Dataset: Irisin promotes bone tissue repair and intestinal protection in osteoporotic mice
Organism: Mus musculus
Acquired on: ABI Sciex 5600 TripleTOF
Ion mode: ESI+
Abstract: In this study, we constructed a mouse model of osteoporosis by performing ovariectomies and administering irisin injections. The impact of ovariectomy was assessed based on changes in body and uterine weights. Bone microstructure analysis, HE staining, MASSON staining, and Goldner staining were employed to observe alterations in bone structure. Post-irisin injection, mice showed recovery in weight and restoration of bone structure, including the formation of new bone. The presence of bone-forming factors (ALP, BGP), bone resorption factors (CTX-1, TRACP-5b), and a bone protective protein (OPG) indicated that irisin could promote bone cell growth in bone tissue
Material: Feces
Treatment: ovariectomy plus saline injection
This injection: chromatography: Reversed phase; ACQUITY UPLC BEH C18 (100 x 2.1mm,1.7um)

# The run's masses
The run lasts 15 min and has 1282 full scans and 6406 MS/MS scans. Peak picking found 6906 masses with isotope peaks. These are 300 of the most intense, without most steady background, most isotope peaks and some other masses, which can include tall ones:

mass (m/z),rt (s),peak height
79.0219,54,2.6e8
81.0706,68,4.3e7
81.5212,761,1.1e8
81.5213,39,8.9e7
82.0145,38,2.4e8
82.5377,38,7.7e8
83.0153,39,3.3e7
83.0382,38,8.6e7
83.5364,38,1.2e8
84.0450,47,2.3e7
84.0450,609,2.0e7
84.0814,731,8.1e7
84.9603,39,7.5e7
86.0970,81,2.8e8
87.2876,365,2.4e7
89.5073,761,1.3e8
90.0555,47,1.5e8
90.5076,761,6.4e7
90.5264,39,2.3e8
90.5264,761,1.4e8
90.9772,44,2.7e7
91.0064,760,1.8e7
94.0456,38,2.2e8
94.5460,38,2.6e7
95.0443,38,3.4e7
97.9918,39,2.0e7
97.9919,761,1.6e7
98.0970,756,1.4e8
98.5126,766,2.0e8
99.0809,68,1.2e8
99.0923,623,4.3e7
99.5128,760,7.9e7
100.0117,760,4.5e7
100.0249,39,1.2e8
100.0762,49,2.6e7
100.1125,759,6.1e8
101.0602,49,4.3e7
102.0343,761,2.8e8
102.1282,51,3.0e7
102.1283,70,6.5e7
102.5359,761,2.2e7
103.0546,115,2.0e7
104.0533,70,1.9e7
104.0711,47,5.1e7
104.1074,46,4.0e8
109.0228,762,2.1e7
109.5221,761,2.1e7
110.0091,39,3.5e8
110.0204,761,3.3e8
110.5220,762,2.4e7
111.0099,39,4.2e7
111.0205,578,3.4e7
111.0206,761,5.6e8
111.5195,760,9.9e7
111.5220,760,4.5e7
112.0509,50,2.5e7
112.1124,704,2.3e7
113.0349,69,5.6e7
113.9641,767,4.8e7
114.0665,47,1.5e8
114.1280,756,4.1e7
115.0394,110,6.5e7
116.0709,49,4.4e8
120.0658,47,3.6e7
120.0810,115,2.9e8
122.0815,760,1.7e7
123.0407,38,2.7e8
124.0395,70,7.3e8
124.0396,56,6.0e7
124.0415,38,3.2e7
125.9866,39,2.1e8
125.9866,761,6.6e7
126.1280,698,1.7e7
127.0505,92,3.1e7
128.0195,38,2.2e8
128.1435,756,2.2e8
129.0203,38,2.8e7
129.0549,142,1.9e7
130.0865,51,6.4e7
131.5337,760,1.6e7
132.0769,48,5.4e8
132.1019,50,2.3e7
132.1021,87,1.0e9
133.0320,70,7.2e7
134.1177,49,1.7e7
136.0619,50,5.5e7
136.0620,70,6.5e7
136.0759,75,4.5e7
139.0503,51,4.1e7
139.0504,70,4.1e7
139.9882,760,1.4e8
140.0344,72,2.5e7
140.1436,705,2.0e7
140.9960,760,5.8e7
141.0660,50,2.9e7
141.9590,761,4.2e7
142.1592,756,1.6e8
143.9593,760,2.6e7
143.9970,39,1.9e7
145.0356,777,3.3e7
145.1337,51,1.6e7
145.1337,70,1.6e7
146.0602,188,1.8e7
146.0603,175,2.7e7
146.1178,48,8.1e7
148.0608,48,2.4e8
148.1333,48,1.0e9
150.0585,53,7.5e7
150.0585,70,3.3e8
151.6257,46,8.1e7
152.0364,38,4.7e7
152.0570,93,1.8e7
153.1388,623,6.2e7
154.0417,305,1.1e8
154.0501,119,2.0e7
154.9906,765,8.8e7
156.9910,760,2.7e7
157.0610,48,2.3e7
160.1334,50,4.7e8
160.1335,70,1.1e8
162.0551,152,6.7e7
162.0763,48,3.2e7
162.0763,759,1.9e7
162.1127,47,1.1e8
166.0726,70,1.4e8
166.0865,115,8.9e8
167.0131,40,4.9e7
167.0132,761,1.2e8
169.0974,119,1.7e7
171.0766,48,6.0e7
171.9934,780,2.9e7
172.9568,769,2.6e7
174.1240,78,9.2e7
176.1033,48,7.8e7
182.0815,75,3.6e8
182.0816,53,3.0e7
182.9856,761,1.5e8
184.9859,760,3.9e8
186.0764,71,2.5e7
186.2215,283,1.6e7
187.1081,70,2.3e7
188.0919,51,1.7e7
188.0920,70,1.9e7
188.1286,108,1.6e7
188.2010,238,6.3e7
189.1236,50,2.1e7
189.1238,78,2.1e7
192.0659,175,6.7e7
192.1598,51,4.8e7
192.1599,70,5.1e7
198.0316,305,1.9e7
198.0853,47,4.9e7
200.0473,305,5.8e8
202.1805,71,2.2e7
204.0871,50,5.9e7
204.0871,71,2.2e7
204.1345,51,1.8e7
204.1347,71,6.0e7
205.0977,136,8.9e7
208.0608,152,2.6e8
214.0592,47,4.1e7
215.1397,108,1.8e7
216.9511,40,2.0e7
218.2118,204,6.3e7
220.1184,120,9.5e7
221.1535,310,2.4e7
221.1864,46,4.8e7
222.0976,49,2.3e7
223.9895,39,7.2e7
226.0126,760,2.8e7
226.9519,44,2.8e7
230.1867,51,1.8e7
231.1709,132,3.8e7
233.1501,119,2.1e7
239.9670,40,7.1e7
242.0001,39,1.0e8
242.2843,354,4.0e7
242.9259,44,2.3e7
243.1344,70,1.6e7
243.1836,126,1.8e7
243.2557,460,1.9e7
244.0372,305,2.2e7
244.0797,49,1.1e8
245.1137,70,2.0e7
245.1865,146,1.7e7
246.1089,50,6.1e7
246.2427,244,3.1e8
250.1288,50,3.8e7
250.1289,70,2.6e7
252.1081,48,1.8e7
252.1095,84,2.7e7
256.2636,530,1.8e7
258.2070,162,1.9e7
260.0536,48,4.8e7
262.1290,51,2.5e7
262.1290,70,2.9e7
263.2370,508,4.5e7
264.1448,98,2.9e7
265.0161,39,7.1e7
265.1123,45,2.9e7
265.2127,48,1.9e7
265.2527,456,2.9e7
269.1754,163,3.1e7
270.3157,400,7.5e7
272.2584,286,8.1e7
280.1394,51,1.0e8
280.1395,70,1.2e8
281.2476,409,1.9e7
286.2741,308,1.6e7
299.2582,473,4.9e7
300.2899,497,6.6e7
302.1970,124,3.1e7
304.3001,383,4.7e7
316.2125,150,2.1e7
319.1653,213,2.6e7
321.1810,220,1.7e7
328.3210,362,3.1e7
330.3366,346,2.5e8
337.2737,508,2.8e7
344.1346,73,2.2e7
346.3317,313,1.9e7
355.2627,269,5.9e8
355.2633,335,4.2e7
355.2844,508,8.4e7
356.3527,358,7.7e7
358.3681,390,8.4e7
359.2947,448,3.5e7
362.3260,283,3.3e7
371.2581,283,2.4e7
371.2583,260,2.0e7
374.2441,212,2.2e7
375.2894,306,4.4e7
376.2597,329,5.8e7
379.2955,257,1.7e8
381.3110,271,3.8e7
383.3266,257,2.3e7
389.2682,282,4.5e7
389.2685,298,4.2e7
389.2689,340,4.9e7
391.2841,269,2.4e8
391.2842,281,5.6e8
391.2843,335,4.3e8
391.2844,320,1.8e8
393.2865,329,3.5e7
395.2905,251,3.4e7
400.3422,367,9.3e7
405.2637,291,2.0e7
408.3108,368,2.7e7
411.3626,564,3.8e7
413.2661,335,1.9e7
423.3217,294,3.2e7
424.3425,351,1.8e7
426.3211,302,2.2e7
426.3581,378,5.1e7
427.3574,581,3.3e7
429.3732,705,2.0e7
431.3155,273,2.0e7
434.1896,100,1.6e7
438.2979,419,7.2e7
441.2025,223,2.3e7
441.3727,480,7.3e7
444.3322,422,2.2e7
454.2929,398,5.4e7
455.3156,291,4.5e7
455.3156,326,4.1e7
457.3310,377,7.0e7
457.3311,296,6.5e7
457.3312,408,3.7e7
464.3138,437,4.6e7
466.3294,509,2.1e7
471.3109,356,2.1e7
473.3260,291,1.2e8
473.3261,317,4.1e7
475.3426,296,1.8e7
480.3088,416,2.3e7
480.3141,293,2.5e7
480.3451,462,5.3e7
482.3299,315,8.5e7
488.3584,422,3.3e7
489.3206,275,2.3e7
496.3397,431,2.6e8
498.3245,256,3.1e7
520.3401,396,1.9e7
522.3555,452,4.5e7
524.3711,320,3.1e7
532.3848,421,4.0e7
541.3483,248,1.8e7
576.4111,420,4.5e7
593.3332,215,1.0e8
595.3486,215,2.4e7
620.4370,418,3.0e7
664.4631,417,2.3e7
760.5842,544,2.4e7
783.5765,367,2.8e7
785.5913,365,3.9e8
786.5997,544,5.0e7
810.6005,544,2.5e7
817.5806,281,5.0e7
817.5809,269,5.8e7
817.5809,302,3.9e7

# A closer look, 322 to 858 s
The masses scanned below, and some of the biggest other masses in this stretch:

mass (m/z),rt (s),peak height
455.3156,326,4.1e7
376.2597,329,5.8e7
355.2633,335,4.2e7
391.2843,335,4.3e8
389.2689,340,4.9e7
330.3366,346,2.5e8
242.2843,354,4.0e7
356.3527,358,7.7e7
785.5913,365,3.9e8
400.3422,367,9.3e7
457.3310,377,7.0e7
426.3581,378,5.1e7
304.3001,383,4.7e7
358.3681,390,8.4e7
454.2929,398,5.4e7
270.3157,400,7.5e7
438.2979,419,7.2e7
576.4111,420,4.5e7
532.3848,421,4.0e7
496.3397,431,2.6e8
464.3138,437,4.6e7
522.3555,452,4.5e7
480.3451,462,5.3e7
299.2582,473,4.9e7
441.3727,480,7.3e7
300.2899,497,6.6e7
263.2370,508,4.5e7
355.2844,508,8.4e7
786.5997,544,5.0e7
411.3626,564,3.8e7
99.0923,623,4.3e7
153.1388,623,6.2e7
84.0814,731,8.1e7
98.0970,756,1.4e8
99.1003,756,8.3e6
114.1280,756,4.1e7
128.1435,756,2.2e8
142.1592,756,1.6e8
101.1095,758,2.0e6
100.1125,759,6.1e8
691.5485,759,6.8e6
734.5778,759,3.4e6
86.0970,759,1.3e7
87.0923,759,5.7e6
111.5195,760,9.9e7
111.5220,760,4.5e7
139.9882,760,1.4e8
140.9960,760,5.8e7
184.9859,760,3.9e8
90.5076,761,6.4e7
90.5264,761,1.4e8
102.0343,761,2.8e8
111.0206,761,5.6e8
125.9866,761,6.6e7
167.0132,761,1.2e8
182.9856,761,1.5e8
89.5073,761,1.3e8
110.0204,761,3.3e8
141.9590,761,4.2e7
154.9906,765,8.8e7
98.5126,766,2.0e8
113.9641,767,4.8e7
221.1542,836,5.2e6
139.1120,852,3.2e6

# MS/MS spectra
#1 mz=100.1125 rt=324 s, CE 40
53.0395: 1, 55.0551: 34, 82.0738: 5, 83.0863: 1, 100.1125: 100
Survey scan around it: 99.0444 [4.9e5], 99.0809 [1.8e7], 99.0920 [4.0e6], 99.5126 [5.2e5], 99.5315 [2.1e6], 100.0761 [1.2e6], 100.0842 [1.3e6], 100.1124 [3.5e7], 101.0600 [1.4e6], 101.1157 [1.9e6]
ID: Composition C6H14N+; not identified further.
Peak formulas, by exact mass:
  55.0551 C4H7+ (loss of C2H7N)
  100.1125 precursor

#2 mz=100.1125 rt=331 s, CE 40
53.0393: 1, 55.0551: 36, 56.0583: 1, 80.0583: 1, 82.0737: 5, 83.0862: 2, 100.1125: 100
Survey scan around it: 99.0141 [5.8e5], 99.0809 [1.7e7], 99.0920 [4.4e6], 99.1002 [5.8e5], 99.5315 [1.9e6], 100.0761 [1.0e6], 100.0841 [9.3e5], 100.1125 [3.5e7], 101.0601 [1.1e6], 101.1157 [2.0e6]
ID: Composition C6H14N+; not identified further.
Peak formulas, by exact mass:
  55.0551 C4H7+ (loss of C2H7N)
  83.0862 C6H11+ (loss of NH3)
  100.1125 precursor

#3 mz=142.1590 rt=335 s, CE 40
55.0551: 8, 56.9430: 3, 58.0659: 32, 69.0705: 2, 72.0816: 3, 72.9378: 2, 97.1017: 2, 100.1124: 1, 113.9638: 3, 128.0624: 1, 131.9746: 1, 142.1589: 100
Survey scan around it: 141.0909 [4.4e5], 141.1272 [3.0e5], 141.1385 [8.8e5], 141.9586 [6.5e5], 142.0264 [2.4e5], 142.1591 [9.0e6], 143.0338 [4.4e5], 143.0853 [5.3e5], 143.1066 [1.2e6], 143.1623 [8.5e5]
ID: Composition C9H20N+; not identified further.
Peak formulas, by exact mass:
  55.0551 C4H7+ (loss of C5H13N)
  58.0659 C3H8N+ (loss of C6H12)
  69.0705 C5H9+ (loss of C4H11N)
  72.0816 C4H10N+ (loss of C5H10)
  97.1017 C7H13+ (loss of C2H7N)
  142.1589 precursor

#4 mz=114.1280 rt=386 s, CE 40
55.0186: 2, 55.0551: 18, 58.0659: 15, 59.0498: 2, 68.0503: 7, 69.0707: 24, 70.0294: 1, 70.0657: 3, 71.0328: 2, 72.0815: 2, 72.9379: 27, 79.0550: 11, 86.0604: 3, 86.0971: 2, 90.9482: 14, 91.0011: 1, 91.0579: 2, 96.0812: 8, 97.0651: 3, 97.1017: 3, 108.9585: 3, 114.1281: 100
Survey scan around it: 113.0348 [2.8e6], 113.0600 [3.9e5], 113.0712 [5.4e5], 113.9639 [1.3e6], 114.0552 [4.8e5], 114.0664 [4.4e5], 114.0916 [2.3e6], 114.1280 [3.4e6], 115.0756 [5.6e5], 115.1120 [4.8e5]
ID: Tentative composition C7H16N+. The call may need more than this one scan. The spectrum may be mixed.

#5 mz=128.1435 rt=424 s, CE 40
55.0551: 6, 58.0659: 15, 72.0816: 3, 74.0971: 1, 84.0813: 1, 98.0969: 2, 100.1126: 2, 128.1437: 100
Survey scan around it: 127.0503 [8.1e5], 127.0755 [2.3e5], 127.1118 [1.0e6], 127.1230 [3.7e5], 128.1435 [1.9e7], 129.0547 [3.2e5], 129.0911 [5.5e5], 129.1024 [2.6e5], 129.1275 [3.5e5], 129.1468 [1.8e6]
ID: Composition C8H18N+; not identified further.
Peak formulas, by exact mass:
  55.0551 C4H7+ (loss of C4H11N)
  58.0659 C3H8N+ (loss of C5H10)
  72.0816 C4H10N+ (loss of C4H8)
  74.0971 C4H12N+ (loss of C4H6)
  84.0813 C5H10N+ (loss of C3H8)
  98.0969 C6H12N+ (loss of C2H6)
  100.1126 C6H14N+ (loss of C2H4)
  128.1437 precursor

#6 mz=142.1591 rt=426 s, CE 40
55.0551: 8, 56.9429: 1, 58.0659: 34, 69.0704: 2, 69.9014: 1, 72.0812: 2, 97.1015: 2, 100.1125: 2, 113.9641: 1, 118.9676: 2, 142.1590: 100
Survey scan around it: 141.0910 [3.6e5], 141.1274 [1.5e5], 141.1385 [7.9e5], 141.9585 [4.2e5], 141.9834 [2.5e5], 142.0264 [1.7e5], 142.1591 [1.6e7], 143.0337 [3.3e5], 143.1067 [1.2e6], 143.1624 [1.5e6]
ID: Composition C9H20N+; not identified further.
Peak formulas, by exact mass:
  55.0551 C4H7+ (loss of C5H13N)
  58.0659 C3H8N+ (loss of C6H12)
  69.0704 C5H9+ (loss of C4H11N)
  72.0812 C4H10N+ (loss of C5H10)
  97.1015 C7H13+ (loss of C2H7N)
  100.1125 C6H14N+ (loss of C3H6)
  142.1590 precursor

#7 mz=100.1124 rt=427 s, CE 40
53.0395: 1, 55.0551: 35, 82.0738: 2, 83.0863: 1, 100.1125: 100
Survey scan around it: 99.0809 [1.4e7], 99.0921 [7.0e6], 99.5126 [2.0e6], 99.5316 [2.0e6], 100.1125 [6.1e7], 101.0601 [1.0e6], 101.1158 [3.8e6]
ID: Composition C6H14N+; not identified further.
Peak formulas, by exact mass:
  55.0551 C4H7+ (loss of C2H7N)
  100.1125 precursor

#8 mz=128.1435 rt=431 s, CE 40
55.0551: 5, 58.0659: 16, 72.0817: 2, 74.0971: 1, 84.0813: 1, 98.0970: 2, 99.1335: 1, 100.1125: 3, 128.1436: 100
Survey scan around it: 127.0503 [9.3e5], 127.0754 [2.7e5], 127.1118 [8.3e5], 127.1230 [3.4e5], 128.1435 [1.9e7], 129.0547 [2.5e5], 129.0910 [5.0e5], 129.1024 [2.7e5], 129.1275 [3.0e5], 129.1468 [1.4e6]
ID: Composition C8H18N+; not identified further.
Peak formulas, by exact mass:
  55.0551 C4H7+ (loss of C4H11N)
  58.0659 C3H8N+ (loss of C5H10)
  72.0817 C4H10N+ (loss of C4H8)
  74.0971 C4H12N+ (loss of C4H6)
  84.0813 C5H10N+ (loss of C3H8)
  98.0970 C6H12N+ (loss of C2H6)
  100.1125 C6H14N+ (loss of C2H4)
  128.1436 precursor

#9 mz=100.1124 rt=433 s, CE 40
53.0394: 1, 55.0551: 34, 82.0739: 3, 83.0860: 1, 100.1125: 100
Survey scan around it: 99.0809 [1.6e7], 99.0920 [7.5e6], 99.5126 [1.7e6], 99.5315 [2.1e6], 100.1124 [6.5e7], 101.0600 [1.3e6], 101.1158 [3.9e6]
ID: Composition C6H14N+; not identified further.
Peak formulas, by exact mass:
  55.0551 C4H7+ (loss of C2H7N)
  100.1125 precursor

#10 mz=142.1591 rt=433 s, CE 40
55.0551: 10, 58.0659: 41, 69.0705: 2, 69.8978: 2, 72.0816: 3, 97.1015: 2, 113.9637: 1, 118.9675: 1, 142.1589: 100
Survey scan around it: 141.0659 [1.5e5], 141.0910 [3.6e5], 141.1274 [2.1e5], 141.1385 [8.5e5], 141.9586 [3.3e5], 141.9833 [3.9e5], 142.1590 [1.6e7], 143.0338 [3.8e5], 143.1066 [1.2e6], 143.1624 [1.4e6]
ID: Composition C9H20N+; not identified further.
Peak formulas, by exact mass:
  55.0551 C4H7+ (loss of C5H13N)
  58.0659 C3H8N+ (loss of C6H12)
  69.0705 C5H9+ (loss of C4H11N)
  72.0816 C4H10N+ (loss of C5H10)
  97.1015 C7H13+ (loss of C2H7N)
  142.1589 precursor

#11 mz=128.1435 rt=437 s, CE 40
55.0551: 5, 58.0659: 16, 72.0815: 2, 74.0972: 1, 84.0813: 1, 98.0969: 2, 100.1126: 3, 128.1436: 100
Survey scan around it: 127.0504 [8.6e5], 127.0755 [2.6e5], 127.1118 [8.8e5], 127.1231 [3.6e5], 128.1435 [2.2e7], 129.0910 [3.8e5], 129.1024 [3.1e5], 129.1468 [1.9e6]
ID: Composition C8H18N+; not identified further.
Peak formulas, by exact mass:
  55.0551 C4H7+ (loss of C4H11N)
  58.0659 C3H8N+ (loss of C5H10)
  72.0815 C4H10N+ (loss of C4H8)
  74.0972 C4H12N+ (loss of C4H6)
  84.0813 C5H10N+ (loss of C3H8)
  98.0969 C6H12N+ (loss of C2H6)
  100.1126 C6H14N+ (loss of C2H4)
  128.1436 precursor

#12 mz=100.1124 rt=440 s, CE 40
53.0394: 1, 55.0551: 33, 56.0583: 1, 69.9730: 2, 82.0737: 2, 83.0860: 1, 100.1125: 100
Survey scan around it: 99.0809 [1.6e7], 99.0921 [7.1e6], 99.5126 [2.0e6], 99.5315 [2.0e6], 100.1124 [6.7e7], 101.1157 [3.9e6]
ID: Composition C6H14N+; not identified further.
Peak formulas, by exact mass:
  55.0551 C4H7+ (loss of C2H7N)
  83.0860 C6H11+ (loss of NH3)
  100.1125 precursor

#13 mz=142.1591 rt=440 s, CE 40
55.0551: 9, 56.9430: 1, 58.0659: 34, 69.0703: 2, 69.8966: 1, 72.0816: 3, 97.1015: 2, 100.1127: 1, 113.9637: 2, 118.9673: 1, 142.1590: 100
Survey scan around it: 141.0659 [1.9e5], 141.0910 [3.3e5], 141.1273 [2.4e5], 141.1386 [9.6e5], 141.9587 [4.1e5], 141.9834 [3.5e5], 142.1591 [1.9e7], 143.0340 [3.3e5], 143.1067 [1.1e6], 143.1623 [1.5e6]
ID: Composition C9H20N+; not identified further.
Peak formulas, by exact mass:
  55.0551 C4H7+ (loss of C5H13N)
  58.0659 C3H8N+ (loss of C6H12)
  69.0703 C5H9+ (loss of C4H11N)
  72.0816 C4H10N+ (loss of C5H10)
  97.1015 C7H13+ (loss of C2H7N)
  142.1590 precursor

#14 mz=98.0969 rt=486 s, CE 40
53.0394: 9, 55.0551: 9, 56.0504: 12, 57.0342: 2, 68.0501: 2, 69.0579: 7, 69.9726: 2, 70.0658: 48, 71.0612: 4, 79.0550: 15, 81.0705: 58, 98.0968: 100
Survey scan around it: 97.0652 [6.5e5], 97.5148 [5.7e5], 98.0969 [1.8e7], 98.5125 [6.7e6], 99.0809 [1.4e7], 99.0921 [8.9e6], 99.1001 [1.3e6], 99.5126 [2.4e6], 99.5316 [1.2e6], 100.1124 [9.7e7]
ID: This mass peaks at the same time as that of scan 5, whose fragments include this mass, so it may be a piece broken off in the ion source. From this scan alone: Ion C6H12N+, likely [M+H]+ of C6H11N; structure open.
Peak formulas, by exact mass:
  53.0394 C4H5+ (loss of C2H7N)
  55.0551 C4H7+ (loss of C2H5N)
  56.0504 C3H6N+ (loss of C3H6)
  68.0501 C4H6N+ (loss of C2H6)
  70.0658 C4H8N+ (loss of C2H4)
  81.0705 C6H9+ (loss of NH3)
  98.0968 precursor

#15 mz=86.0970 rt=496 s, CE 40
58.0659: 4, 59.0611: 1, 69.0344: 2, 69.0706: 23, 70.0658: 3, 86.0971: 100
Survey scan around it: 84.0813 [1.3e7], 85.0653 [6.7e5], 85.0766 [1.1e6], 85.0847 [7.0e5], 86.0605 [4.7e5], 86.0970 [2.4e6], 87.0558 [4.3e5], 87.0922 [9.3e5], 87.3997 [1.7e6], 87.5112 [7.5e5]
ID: Ion C5H12N+, likely [M+H]+ of C5H11N; structure open.
Structure candidates for C5H11N [M+H]+, most likely first:
  Piperidine, C1CCNCC1: 0.40
  3-methylbutan-1-imine, CC(C)CC=N: 0.10
  2-methylbutan-1-imine, CCC(C)C=N: 0.04
  not listed: 0.46
Peak formulas, by exact mass:
  58.0659 C3H8N+ (loss of C2H4)
  69.0706 C5H9+ (loss of NH3)
  70.0658 C4H8N+ (loss of CH4)
  86.0971 precursor

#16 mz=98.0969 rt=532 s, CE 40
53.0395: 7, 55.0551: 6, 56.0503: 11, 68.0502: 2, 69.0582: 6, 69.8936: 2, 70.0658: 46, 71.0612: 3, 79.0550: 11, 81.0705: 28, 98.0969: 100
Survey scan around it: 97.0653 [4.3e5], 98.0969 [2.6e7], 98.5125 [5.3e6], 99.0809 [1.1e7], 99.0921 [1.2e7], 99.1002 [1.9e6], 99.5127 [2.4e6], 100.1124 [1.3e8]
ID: This mass peaks at the same time as that of scan 5, which has this ion among its fragments, so it may be a piece formed before the scan. Without that clue: Ion C6H12N+, likely [M+H]+ of C6H11N; structure open.
Peak formulas, by exact mass:
  53.0395 C4H5+ (loss of C2H7N)
  55.0551 C4H7+ (loss of C2H5N)
  56.0503 C3H6N+ (loss of C3H6)
  68.0502 C4H6N+ (loss of C2H6)
  70.0658 C4H8N+ (loss of C2H4)
  81.0705 C6H9+ (loss of NH3)
  98.0969 precursor

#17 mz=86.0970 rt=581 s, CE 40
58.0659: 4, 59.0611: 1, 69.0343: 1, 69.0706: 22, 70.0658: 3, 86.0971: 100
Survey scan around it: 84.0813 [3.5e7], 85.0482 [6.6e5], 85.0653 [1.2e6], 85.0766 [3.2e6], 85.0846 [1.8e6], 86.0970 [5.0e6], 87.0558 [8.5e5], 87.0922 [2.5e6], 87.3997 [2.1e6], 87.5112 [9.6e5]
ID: Composition C5H12N+; not identified further. Possibly formed in the source.
Peak formulas, by exact mass:
  58.0659 C3H8N+ (loss of C2H4)
  69.0706 C5H9+ (loss of NH3)
  70.0658 C4H8N+ (loss of CH4)
  86.0971 precursor

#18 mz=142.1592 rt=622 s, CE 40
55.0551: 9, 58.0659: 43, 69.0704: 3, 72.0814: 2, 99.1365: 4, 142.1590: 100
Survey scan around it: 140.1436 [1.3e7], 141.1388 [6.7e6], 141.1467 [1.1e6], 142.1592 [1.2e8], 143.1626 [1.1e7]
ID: Composition C9H20N+; not identified further.
Peak formulas, by exact mass:
  55.0551 C4H7+ (loss of C5H13N)
  58.0659 C3H8N+ (loss of C6H12)
  69.0704 C5H9+ (loss of C4H11N)
  72.0814 C4H10N+ (loss of C5H10)
  142.1590 precursor

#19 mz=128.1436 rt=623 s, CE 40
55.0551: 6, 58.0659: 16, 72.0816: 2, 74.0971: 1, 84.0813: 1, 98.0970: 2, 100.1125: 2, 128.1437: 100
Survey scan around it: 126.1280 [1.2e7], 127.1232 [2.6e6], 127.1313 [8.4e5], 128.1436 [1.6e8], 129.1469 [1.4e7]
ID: Composition C8H18N+; not identified further.
Peak formulas, by exact mass:
  55.0551 C4H7+ (loss of C4H11N)
  58.0659 C3H8N+ (loss of C5H10)
  72.0816 C4H10N+ (loss of C4H8)
  98.0970 C6H12N+ (loss of C2H6)
  100.1125 C6H14N+ (loss of C2H4)
  128.1437 precursor

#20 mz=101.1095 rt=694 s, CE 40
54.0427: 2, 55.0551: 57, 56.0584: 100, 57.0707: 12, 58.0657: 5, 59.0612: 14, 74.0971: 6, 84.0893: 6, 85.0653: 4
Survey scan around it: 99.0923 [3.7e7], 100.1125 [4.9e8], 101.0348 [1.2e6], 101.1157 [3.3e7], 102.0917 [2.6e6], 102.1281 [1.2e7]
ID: Low-mass fragments fit 74.0971 C4H12N+, 59.0612 C2H7N2+, 57.0707 C4H9+, 55.0551 C4H7+. No formula scored well. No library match. The spectrum may be mixed.

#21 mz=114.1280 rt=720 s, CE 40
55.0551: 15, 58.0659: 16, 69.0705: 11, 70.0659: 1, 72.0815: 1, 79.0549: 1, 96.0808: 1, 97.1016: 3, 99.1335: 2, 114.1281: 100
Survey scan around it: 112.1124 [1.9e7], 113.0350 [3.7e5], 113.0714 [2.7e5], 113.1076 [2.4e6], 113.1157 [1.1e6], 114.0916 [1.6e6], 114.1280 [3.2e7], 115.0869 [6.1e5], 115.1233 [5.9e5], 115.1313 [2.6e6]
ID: Ion C7H16N+, likely [M+H]+ of C7H15N; structure open.
Peak formulas, by exact mass:
  55.0551 C4H7+ (loss of C3H9N)
  58.0659 C3H8N+ (loss of C4H8)
  69.0705 C5H9+ (loss of C2H7N)
  70.0659 C4H8N+ (loss of C3H8)
  72.0815 C4H10N+ (loss of C3H6)
  97.1016 C7H13+ (loss of NH3)
  114.1281 precursor

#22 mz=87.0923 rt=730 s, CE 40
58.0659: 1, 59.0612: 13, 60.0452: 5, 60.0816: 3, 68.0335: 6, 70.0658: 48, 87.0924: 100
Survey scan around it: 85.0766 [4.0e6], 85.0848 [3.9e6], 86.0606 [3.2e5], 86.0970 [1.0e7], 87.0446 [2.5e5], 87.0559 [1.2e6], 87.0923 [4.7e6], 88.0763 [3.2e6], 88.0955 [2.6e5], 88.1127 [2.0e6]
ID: Losses from the precursor: NH3 to 70.0658, C2H4 to 59.0612. Low-mass fragments fit 70.0658 C4H8N+, 60.0816 C3H10N+, 59.0612 C2H7N2+. Often a marker: 70.0658 (proline immonium); isomers are possible. No formula scored well. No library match.

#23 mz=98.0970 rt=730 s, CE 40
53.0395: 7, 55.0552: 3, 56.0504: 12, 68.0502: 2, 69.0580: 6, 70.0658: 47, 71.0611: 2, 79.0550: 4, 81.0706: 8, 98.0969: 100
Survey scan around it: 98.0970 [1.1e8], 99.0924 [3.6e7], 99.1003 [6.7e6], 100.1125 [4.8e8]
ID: This mass peaks at the same time as that of scan 5, whose fragments include this mass, so it may be a piece formed before the scan. From this scan alone: Ion C6H12N+, likely [M+H]+ of C6H11N; structure open.
Peak formulas, by exact mass:
  53.0395 C4H5+ (loss of C2H7N)
  55.0552 C4H7+ (loss of C2H5N)
  56.0504 C3H6N+ (loss of C3H6)
  70.0658 C4H8N+ (loss of C2H4)
  81.0706 C6H9+ (loss of NH3)
  98.0969 precursor

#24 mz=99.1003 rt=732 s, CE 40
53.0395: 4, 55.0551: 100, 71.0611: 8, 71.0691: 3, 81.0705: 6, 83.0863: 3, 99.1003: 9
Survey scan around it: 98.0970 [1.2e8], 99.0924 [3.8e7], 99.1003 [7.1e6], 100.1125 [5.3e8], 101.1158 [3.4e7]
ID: No formula scored well. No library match. The spectrum may be mixed.

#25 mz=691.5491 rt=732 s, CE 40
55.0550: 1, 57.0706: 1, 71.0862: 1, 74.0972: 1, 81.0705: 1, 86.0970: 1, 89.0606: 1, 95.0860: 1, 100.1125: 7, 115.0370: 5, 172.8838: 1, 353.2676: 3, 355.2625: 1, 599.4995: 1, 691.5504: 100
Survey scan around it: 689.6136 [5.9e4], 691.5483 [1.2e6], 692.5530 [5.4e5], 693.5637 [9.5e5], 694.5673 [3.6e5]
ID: Low-mass fragments fit 100.1125 C6H14N+, 95.0860 C7H11+, 89.0606 C4H9O2+, 86.0970 C5H12N+, 81.0705 C6H9+, 74.0972 C4H12N+, 71.0862 C5H11+, 57.0706 C4H9+, 55.0550 C4H7+. No formula scored well. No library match.

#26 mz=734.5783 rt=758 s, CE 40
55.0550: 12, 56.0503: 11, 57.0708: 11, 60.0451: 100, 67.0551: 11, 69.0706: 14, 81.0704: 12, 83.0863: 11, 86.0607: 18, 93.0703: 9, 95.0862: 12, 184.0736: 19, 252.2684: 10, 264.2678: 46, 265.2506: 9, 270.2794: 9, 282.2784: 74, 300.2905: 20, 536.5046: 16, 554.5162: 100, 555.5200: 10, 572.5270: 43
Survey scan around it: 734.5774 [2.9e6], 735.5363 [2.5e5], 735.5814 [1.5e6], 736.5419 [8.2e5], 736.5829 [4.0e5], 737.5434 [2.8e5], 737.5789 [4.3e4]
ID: Ion C40H80NO10+, likely [M+H]+ of C40H79NO10; structure open.
Peak formulas, by exact mass:
  55.0550 C4H7+
  56.0503 C3H6N+
  57.0708 C4H9+
  60.0451 C2H6NO+
  67.0551 C5H7+
  69.0706 C5H9+
  81.0704 C6H9+
  83.0863 C6H11+
  86.0607 C4H8NO+
  93.0703 C7H9+
  95.0862 C7H11+
  252.2684 C17H34N+
  270.2794 C17H36NO+
  300.2905 C18H38NO2+
  536.5046 C34H66NO3+ (loss of C6H14O7)
  554.5162 C34H68NO4+ (loss of C6H12O6)
  572.5270 C34H70NO5+ (loss of C6H10O5)

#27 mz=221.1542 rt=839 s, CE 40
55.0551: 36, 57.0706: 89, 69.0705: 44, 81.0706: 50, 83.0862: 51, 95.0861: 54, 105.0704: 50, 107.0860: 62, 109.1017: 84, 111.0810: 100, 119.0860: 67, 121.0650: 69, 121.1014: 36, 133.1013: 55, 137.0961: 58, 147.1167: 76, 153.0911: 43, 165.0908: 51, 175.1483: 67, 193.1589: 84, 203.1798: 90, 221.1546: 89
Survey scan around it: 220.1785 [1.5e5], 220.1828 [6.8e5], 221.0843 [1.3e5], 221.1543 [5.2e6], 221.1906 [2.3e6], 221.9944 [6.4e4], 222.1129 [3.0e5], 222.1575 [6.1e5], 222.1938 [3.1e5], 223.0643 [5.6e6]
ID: Composition C14H21O2+; not identified further.
Peak formulas, by exact mass:
  55.0551 C4H7+ (loss of C10H14O2)
  57.0706 C4H9+ (loss of C10H12O2)
  69.0705 C5H9+ (loss of C9H12O2)
  81.0706 C6H9+ (loss of C8H12O2)
  83.0862 C6H11+ (loss of C8H10O2)
  95.0861 C7H11+ (loss of C7H10O2)
  105.0704 C8H9+ (loss of C6H12O2)
  107.0860 C8H11+ (loss of C6H10O2)
  109.1017 C8H13+ (loss of C6H8O2)
  111.0810 C7H11O+ (loss of C7H10O)
  119.0860 C9H11+ (loss of C5H10O2)
  121.0650 C8H9O+ (loss of C6H12O)
  121.1014 C9H13+ (loss of C5H8O2)
  133.1013 C10H13+ (loss of C4H8O2)
  137.0961 C9H13O+ (loss of C5H8O)
  147.1167 C11H15+ (loss of C3H6O2)
  153.0911 C9H13O2+ (loss of C5H8)
  165.0908 C10H13O2+ (loss of C4H8)
  175.1483 C13H19+ (loss of CH2O2)
  193.1589 C13H21O+ (loss of CO)
  221.1546 precursor

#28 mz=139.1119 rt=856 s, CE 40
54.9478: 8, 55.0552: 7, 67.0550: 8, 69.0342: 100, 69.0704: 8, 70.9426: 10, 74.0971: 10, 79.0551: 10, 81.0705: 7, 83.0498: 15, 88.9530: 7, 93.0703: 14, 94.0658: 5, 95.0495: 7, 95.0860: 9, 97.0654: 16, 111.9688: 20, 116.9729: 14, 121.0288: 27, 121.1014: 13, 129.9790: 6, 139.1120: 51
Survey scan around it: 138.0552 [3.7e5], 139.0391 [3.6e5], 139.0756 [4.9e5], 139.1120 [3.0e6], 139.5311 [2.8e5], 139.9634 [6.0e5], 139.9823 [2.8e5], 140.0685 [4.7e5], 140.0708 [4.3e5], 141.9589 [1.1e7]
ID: Ion C9H15O+, likely [M+H]+ of C9H14O; structure open.
Structure candidates for C9H14O [M+H]+, most likely first:
  Isophorone, CC1=CC(=O)CC(C)(C)C1: 0.20
  nona-1,3-dien-1-one, CCCCCC=CC=C=O: 0.06
  3,5-dimethylcyclohept-2-en-1-one, CC1=CC(=O)CCC(C)C1: 0.05
  5-ethyl-3-methylcyclohex-2-en-1-one, CCC1CC(=O)C=C(C)C1: 0.04
  not listed: 0.65
Peak formulas, by exact mass:
  55.0552 C4H7+ (loss of C5H8O)
  67.0550 C5H7+ (loss of C4H8O)
  69.0342 C4H5O+ (loss of C5H10)
  69.0704 C5H9+ (loss of C4H6O)
  79.0551 C6H7+ (loss of C3H8O)
  81.0705 C6H9+ (loss of C3H6O)
  83.0498 C5H7O+ (loss of C4H8)
  93.0703 C7H9+ (loss of C2H6O)
  95.0495 C6H7O+ (loss of C3H8)
  95.0860 C7H11+ (loss of C2H4O)
  97.0654 C6H9O+ (loss of C3H6)
  121.1014 C9H13+ (loss of H2O)
  139.1120 precursor

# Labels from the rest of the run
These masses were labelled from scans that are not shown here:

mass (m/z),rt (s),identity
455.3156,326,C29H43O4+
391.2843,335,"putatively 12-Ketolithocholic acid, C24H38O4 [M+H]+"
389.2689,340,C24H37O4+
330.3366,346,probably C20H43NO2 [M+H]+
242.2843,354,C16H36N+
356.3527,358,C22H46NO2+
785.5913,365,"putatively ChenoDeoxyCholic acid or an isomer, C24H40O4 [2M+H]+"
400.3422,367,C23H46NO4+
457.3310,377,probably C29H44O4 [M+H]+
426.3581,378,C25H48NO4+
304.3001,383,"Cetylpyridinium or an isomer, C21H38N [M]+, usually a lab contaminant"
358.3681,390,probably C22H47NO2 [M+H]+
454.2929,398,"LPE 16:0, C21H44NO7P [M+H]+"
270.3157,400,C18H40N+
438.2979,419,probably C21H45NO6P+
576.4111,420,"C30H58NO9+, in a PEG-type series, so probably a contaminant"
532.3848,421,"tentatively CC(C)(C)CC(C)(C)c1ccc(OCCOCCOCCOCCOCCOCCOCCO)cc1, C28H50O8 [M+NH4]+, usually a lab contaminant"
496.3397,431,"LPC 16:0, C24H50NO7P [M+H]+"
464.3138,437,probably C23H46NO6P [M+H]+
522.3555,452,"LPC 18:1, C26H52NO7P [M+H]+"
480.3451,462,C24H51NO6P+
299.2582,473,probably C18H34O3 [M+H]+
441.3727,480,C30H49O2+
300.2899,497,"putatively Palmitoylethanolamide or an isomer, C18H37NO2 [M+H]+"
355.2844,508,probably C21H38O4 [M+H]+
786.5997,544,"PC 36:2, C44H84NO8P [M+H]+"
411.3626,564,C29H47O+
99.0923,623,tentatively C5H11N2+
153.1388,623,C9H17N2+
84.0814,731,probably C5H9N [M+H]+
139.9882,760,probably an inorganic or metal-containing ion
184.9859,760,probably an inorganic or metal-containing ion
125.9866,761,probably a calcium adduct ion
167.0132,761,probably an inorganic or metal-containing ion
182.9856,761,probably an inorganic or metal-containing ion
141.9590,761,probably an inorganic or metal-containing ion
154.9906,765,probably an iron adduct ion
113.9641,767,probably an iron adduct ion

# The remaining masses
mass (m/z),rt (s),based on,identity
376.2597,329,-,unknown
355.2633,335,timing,probably [M+H-2H2O]+ of the molecule that gives 391.2843 (putatively 12-Ketolithocholic acid)
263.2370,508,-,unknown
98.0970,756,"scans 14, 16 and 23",probably C6H11N [M+H]+
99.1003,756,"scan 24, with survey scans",probably an isotope peak of 98.0970
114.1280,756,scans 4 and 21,probably C7H15N [M+H]+
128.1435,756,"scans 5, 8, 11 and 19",C8H18N+
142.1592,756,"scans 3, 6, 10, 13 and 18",C9H20N+
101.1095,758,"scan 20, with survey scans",probably an isotope peak of 100.1125
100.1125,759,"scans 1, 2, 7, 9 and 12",C6H14N+
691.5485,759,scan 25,unknown
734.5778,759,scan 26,probably C40H79NO10 [M+H]+
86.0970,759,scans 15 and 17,probably C5H11N [M+H]+
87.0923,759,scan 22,unknown
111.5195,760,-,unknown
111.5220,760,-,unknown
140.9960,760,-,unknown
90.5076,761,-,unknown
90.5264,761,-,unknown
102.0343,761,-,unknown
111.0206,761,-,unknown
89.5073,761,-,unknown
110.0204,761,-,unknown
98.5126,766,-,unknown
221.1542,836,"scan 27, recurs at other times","C14H21O2+ (perhaps background, or a peak's tail)"
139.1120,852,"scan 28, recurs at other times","probably C9H14O [M+H]+ (perhaps background, or a peak's tail)"

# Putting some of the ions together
- At 335 s, 2 masses probably come from one molecule, putatively 12-Ketolithocholic acid (C24H38O4): 391.2843 [M+H]+ and 355.2633 [M+H-2H2O]+.